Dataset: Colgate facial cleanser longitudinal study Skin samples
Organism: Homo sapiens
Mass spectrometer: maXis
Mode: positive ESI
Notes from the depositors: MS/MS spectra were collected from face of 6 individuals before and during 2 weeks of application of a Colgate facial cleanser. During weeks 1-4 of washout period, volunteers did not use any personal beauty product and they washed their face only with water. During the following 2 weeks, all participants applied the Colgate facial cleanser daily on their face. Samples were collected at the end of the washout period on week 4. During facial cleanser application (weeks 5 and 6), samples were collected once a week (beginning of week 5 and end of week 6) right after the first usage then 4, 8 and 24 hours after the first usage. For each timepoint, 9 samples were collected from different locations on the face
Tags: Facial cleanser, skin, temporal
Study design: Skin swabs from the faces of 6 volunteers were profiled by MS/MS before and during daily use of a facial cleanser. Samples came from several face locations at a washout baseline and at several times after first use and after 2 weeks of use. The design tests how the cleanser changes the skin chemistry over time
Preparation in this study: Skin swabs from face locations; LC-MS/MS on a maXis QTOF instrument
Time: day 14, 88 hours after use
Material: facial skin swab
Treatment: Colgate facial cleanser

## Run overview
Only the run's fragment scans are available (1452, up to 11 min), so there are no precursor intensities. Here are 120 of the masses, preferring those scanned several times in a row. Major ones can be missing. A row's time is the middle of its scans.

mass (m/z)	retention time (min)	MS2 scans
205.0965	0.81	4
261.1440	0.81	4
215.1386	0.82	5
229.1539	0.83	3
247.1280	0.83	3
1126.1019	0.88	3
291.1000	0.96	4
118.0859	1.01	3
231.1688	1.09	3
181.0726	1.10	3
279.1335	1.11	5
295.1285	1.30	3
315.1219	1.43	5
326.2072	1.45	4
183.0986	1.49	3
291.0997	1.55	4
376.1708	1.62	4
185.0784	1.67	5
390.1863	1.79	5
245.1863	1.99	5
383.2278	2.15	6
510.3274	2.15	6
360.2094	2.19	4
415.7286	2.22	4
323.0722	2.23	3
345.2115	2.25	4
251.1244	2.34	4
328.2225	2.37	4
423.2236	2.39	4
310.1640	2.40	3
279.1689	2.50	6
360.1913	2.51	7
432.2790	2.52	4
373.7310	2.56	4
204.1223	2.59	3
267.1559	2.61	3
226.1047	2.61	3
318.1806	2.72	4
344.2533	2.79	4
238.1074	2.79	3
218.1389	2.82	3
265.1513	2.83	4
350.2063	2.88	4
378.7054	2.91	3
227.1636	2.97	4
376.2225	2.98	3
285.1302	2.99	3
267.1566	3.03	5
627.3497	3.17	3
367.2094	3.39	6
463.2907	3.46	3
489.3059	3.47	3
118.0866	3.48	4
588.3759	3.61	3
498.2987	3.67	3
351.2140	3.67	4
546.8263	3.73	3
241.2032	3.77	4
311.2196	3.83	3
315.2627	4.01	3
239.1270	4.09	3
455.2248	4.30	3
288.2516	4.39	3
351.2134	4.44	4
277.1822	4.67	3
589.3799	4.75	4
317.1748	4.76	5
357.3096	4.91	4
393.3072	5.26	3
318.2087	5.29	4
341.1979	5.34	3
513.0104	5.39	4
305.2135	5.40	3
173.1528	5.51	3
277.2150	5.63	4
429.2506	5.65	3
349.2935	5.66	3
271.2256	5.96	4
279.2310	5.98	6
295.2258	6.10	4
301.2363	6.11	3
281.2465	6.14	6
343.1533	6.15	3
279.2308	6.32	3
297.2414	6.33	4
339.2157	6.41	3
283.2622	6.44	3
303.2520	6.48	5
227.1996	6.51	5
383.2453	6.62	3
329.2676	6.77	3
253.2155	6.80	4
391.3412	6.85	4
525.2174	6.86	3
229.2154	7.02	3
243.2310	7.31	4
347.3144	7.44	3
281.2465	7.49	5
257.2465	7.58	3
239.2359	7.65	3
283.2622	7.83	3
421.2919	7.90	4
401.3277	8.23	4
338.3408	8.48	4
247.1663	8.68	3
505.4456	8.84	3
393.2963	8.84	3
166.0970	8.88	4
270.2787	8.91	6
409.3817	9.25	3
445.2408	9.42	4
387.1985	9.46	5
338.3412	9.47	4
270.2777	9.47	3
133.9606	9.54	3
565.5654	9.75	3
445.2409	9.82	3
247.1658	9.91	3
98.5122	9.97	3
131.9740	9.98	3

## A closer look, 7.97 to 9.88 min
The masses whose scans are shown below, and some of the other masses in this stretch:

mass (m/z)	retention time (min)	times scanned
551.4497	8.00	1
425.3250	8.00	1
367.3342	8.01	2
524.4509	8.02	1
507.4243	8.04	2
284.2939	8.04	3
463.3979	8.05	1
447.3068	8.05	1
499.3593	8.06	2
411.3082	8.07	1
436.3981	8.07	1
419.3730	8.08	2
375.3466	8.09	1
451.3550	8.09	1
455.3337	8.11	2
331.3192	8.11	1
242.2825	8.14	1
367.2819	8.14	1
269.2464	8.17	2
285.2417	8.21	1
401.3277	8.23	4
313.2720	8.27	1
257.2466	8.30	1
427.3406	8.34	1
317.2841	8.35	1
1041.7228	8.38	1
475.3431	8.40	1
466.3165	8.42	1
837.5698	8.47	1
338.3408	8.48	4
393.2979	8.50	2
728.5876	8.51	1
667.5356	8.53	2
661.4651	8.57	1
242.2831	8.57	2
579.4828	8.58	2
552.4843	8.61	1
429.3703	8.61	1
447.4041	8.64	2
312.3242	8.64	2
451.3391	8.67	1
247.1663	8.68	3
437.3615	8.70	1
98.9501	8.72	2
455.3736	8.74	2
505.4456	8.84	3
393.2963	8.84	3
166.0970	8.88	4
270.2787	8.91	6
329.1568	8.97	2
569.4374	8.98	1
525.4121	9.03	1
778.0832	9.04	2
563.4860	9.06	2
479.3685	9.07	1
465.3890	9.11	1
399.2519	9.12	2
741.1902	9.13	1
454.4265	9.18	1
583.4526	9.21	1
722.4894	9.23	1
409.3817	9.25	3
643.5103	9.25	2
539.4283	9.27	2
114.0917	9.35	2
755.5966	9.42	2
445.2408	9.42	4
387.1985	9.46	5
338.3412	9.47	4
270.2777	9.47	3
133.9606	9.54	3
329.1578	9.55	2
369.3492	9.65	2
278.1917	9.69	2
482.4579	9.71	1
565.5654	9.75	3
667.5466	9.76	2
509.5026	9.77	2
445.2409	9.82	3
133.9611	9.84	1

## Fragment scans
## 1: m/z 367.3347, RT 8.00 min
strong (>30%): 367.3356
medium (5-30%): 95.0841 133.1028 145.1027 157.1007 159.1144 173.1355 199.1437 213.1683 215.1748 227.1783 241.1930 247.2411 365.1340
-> The ion is C27H43+.

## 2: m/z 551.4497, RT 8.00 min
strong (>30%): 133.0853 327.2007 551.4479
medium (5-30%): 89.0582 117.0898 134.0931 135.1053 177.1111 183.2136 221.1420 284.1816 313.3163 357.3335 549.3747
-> C30H63O8+; most likely C30H62O8 as [M+H]+. No structure assigned.

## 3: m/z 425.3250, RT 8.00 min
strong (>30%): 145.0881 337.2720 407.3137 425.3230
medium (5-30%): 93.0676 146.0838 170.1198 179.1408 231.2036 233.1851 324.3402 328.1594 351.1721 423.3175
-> Ion formula probably C25H45O5+.

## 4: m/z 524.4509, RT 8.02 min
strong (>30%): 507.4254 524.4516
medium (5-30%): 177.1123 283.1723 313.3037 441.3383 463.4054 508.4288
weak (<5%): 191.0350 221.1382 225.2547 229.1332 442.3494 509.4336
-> C28H62NO7+; most likely C28H58O7 as [M+NH4]+. No structure assigned. (p = 0.93). Likely class: Organooxygen compounds. This scan alone may not settle the call.
Peak assignments: 524.4516 C28H62NO7+ (precursor); 507.4254 C28H59O7+
Possible structures for C28H58O7 [M+NH4]+ (probability): CCCCCCCCCCCCCCCCOCCOCCOCCOCCOCCOCCO: 0.47; other: 0.53

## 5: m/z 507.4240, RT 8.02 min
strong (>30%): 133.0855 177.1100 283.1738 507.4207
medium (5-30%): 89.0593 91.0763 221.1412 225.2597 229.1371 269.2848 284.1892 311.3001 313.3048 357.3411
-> Comes out with scan 4, and the two masses fit one molecule, C28H58O7, as [M+NH4]+ there and [M+H]+ here. So this ion is probably C28H59O7+.
Peak assignments: 507.4207 C28H59O7+ (precursor); 283.1738 C12H27O7+; 269.2848 C18H37O+; 91.0763 C4H11O2+
Possible structures for C28H58O7 [M+H]+ (probability): CCCCCCCCCCCCCCCCOCCOCCOCCOCCOCCOCCO: 0.20; CCCCCCCCOCCOCCOCCOCCOCCOCCOCCCCCCCC: 0.09; CCCCCCCCCCOCCOCCOCCOCCOCCOCCOCCCCCC: 0.06; CCCCCCCCC(CO)OCCOCCOCCOCCOC(CO)CCCCCCCC: 0.04; other: 0.61

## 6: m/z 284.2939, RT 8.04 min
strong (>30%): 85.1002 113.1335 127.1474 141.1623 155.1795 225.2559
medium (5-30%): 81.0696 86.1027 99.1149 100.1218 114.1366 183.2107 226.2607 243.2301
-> The ion is C18H38NO+. (p = 0.99).
Peak assignments: 225.2559 C16H33+; 183.2107 C13H27+; 155.1795 C11H23+; 141.1623 C10H21+; 127.1474 C9H19+; 113.1335 C8H17+; 85.1002 C6H13+; 81.0696 C6H9+

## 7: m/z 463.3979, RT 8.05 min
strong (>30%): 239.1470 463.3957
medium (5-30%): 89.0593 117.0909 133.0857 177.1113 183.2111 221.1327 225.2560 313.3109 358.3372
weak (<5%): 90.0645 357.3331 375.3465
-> Tentatively 2-[2-[2-[2-(2-hexadecoxyethoxy)ethoxy]ethoxy]ethoxy]ethanol, CCCCCCCCCCCCCCCCOCCOCCOCCOCCOCCO or a related isomer (C26H54O6, [M+H]+). (p = 0.51).
Peak assignments: 463.3957 C26H55O6+ (precursor); 375.3465 C22H47O4+; 357.3331 C22H45O3+; 313.3109 C20H41O2+; 239.1470 C10H23O6+; 225.2560 C16H33+; 183.2111 C13H27+; 117.0909 C6H13O2+
Possible structures for C26H54O6 [M+H]+ (probability): 2-[2-[2-[2-(2-hexadecoxyethoxy)ethoxy]ethoxy]ethoxy]ethanol, CCCCCCCCCCCCCCCCOCCOCCOCCOCCOCCO: 0.42; other: 0.58

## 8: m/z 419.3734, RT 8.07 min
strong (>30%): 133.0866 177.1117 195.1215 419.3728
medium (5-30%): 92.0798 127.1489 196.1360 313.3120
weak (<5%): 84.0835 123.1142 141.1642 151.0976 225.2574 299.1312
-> Tentatively 2-[2-[2-(2-hexadecoxyethoxy)ethoxy]ethoxy]ethanol, CCCCCCCCCCCCCCCCOCCOCCOCCOCCO or a related isomer (C24H50O5, [M+H]+). (p = 0.55). Likely class: Organooxygen compounds.
Peak assignments: 419.3728 C24H51O5+ (precursor); 313.3120 C20H41O2+; 225.2574 C16H33+; 195.1215 C8H19O5+; 141.1642 C10H21+; 127.1489 C9H19+

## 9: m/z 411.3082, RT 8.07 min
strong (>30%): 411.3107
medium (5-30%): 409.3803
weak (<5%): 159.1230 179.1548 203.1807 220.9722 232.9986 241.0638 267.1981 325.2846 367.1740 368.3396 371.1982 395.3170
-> Ion formula probably C24H43O5+. This scan alone may not settle the call.

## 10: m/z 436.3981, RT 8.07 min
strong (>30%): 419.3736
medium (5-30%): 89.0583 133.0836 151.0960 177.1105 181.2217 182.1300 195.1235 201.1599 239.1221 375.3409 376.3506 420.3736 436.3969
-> Comes out with scan 8, and together they fit one molecule, C24H50O5, as [M+H]+ there and [M+NH4]+ here. Tentatively 2-[2-[2-(2-hexadecoxyethoxy)ethoxy]ethoxy]ethanol, CCCCCCCCCCCCCCCCOCCOCCOCCOCCO or a related isomer (C24H50O5, [M+NH4]+). (p = 0.54).
Peak assignments: 436.3969 C24H54NO5+ (precursor); 419.3736 C24H51O5+; 195.1235 C8H19O5+; 151.0960 C6H15O4+

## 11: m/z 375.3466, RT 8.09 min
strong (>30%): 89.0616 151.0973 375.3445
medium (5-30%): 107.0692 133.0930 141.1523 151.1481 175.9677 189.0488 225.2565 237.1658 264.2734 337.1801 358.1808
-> C22H47O4+; most likely C22H46O4 as [M+H]+. No structure assigned. This scan alone may not settle the call. (p = 0.75).
Peak assignments: 375.3445 C22H47O4+ (precursor); 225.2565 C16H33+; 151.1481 C11H19+; 151.0973 C6H15O4+; 107.0692 C4H11O3+
Possible structures for C22H46O4 [M+H]+ (probability): 2-[2-(2-hexadecoxyethoxy)ethoxy]ethanol, CCCCCCCCCCCCCCCCOCCOCCOCCO: 0.38; other: 0.62

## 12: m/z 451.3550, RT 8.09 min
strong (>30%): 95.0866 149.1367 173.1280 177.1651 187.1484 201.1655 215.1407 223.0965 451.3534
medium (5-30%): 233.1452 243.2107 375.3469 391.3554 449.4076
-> Ion formula probably C31H47O2+.

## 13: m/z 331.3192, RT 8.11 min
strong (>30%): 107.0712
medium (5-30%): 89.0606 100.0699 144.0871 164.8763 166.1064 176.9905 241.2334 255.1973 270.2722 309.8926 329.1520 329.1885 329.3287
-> The ion is C20H43O3+. This scan alone may not settle the call. Some main peaks are unassigned, so the spectrum may be mixed.

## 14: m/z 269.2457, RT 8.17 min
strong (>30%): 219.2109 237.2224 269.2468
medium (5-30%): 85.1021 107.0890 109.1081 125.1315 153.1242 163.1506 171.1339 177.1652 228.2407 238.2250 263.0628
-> C17H33O2+; most likely C17H32O2 as [M+H]+. No structure assigned. (p = 0.83).
Peak assignments: 269.2468 C17H33O2+ (precursor); 237.2224 C16H29O+; 219.2109 C16H27+; 125.1315 C9H17+; 85.1021 C6H13+

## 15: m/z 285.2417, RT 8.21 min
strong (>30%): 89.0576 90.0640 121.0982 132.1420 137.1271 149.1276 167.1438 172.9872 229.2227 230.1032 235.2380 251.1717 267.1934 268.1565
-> Small ions: 167.1438 C11H19O+. Formula: undetermined. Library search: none.

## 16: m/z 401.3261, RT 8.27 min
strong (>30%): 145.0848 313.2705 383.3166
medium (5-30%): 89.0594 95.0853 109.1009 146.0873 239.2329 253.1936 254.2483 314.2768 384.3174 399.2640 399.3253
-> C23H45O5+; most likely C23H44O5 as [M+H]+. No structure assigned. (p = 0.84). Likely class: Glycerolipids. This scan alone may not settle the call.
Peak assignments: 383.3166 C23H43O4+; 145.0848 C7H13O3+; 109.1009 C8H13+; 95.0853 C7H11+

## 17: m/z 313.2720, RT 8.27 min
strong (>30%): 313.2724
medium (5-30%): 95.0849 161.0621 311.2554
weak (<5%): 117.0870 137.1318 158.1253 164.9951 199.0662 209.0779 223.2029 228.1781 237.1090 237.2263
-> Ion formula probably C19H37O3+. Another ion of the same compound would help confirm this.

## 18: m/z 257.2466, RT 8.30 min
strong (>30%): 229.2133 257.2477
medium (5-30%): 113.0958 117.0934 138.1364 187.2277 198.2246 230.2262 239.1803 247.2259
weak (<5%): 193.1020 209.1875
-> The ion is C16H33O2+. This scan alone may not settle the call. Some main peaks are unassigned, so the spectrum may be mixed.

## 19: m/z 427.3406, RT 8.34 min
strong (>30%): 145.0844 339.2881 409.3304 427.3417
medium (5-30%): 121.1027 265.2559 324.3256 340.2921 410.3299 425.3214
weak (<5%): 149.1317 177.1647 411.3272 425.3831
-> C25H47O5+; most likely C25H46O5 as [M+H]+. No structure assigned. This scan alone may not settle the call. (p = 0.80).
Peak assignments: 427.3417 C25H47O5+ (precursor); 409.3304 C25H45O4+; 339.2881 C21H39O3+; 177.1647 C13H21+; 149.1317 C11H17+; 145.0844 C7H13O3+

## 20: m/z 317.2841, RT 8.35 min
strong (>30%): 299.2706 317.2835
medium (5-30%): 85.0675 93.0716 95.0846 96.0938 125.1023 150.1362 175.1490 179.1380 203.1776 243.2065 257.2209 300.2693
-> Ion formula probably C22H37O+.

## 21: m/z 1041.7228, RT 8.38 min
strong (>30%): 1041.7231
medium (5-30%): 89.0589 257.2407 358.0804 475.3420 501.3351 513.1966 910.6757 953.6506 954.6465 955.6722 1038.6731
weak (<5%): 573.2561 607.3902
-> Small ions: 89.0589 C4H9O2+. Formula: undetermined. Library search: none.

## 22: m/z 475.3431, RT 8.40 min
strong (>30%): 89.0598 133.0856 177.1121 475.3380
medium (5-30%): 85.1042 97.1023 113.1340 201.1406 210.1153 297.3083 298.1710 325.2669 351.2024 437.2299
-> Small ions: 97.1023 C7H13+, 89.0598 C4H9O2+. Formula: undetermined. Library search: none.

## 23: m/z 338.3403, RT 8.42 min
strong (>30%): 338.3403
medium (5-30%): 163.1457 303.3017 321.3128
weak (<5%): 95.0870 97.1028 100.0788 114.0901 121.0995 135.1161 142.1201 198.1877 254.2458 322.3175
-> Likely the lipid FA 22:1 amide (C22H43NO, [M+H]+). (p = 0.75).
Peak assignments: 338.3403 C22H44NO+ (precursor); 321.3128 C22H41O+; 303.3017 C22H39+; 254.2458 C16H32NO+; 135.1161 C10H15+; 114.0901 C6H12NO+

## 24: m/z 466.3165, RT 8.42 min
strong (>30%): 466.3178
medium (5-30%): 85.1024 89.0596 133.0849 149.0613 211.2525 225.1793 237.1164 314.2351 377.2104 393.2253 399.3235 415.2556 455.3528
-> Ion formula probably C26H44NO6+. The call may need more than this one scan.

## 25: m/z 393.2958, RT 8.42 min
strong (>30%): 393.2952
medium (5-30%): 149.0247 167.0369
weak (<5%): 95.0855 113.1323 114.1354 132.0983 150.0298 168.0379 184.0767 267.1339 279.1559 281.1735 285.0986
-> Small ions: 113.1323 C8H17+, 95.0855 C7H11+. Formula: undetermined. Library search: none.

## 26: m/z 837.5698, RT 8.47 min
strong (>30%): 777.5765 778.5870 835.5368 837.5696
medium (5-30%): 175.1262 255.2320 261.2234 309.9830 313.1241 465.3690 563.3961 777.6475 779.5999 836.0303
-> Ion formula probably C42H86KO13+. Another ion of the same compound would help confirm this.

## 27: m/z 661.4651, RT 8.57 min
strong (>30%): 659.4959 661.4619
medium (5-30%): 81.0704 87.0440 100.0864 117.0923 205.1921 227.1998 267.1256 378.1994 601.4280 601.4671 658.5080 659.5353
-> Ion formula probably C34H70KO9+. Another ion of the same compound would help confirm this.

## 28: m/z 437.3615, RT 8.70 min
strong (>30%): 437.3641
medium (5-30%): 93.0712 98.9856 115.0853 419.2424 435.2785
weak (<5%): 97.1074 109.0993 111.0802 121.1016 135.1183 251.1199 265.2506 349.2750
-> Small ions: 121.1016 C9H13+, 115.0853 C5H11N2O+. Formula: undetermined. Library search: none.

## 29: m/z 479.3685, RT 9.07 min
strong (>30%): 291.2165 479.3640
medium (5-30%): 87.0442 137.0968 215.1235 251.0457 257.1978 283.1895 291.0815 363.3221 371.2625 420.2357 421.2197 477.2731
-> Small ions: 137.0968 C9H13O+, 87.0442 C4H7O2+. Formula: undetermined. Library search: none.

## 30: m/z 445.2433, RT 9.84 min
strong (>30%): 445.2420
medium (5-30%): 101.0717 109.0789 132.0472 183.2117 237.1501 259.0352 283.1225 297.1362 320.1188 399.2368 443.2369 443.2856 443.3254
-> Precursor loses CH2O2 to 399.2368. Small ions: 101.0717 C4H9N2O+. Formula: undetermined. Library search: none.

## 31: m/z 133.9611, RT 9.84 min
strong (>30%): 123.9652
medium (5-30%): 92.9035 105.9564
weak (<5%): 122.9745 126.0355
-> Likely inorganic or metal-containing ion. This scan alone may not settle the call. (p = 0.72)

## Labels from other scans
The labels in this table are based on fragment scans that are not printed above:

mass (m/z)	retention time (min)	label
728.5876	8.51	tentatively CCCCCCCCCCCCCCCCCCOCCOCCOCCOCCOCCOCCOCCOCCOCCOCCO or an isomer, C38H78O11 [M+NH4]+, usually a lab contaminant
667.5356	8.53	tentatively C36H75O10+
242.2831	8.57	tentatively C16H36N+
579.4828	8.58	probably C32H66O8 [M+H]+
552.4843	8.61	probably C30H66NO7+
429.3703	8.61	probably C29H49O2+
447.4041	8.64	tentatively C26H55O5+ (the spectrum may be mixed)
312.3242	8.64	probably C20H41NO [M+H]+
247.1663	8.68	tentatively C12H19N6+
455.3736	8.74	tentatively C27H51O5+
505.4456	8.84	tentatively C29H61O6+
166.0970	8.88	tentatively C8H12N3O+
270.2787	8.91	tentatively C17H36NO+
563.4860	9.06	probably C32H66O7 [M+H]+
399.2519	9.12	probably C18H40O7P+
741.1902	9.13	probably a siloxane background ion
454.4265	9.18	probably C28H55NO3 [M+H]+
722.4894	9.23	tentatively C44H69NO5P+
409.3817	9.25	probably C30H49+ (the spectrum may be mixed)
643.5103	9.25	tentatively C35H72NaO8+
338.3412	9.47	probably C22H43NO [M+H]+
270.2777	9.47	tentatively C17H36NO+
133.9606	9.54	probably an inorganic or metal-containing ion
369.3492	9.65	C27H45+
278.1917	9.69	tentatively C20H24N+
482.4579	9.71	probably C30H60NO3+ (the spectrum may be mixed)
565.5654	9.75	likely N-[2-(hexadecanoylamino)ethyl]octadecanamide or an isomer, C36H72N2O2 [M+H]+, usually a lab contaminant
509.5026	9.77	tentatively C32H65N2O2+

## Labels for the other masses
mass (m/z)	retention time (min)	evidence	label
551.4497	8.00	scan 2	probably C30H62O8 [M+H]+, in a PEG-type series, so probably a contaminant
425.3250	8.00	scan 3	tentatively C25H45O5+
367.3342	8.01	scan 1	probably C27H43+
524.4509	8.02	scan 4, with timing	probably [M+NH4]+ of the molecule that gives 507.4243 (C28H58O7), in a PEG-type series, so probably a contaminant
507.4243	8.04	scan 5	probably C28H58O7 [M+H]+, in a PEG-type series, so probably a contaminant
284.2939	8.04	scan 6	C18H38NO+
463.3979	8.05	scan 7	tentatively 2-[2-[2-[2-(2-hexadecoxyethoxy)ethoxy]ethoxy]ethoxy]ethanol or an isomer, C26H54O6 [M+H]+, usually a lab contaminant
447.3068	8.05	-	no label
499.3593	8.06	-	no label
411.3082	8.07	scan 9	tentatively C24H43O5+
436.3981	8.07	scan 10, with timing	probably [M+NH4]+ of the molecule that gives 419.3730 (C24H50O5), usually a lab contaminant
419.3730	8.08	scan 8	tentatively 2-[2-[2-(2-hexadecoxyethoxy)ethoxy]ethoxy]ethanol or an isomer, C24H50O5 [M+H]+, usually a lab contaminant
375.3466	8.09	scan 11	probably C22H46O4 [M+H]+, in a PEG-type series, so probably a contaminant
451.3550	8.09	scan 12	tentatively C31H47O2+
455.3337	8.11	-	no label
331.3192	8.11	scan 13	probably C20H43O3+ (the spectrum may be mixed), in a PEG-type series, so probably a contaminant
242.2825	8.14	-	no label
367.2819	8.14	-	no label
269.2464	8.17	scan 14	probably C17H32O2 [M+H]+
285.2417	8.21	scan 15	no label
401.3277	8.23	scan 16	probably C23H44O5 [M+H]+
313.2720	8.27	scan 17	tentatively C19H37O3+
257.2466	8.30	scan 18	probably C16H33O2+ (the spectrum may be mixed)
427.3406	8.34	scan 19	probably C25H46O5 [M+H]+
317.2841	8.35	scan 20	tentatively C22H37O+
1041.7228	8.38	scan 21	no label
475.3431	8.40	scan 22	no label
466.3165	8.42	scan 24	tentatively C26H44NO6+
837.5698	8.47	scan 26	tentatively C42H86KO13+
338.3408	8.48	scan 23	likely FA 22:1 amide, C22H43NO [M+H]+, usually a lab contaminant
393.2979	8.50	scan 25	no label
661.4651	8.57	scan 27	tentatively C34H70KO9+
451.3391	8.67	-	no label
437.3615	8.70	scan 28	no label
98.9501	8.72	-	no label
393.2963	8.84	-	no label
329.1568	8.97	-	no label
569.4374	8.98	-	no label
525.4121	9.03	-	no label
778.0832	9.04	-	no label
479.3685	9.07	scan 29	no label
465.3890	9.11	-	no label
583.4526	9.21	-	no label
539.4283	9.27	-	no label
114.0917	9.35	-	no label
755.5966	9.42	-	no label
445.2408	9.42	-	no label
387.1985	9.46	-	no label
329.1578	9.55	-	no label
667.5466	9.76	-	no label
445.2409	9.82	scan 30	no label
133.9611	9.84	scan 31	probably an inorganic or metal-containing ion

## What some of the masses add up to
- At 8.04 min, 2 masses probably come from one molecule, C28H58O7, in a PEG-type series, so probably a contaminant: 507.4243 [M+H]+ and 524.4509 [M+NH4]+.
- At 8.08 min, 2 masses probably come from one molecule, tentatively 2-[2-[2-(2-hexadecoxyethoxy)ethoxy]ethoxy]ethanol or an isomer (C24H50O5), usually a lab contaminant: 419.3730 [M+H]+ and 436.3981 [M+NH4]+.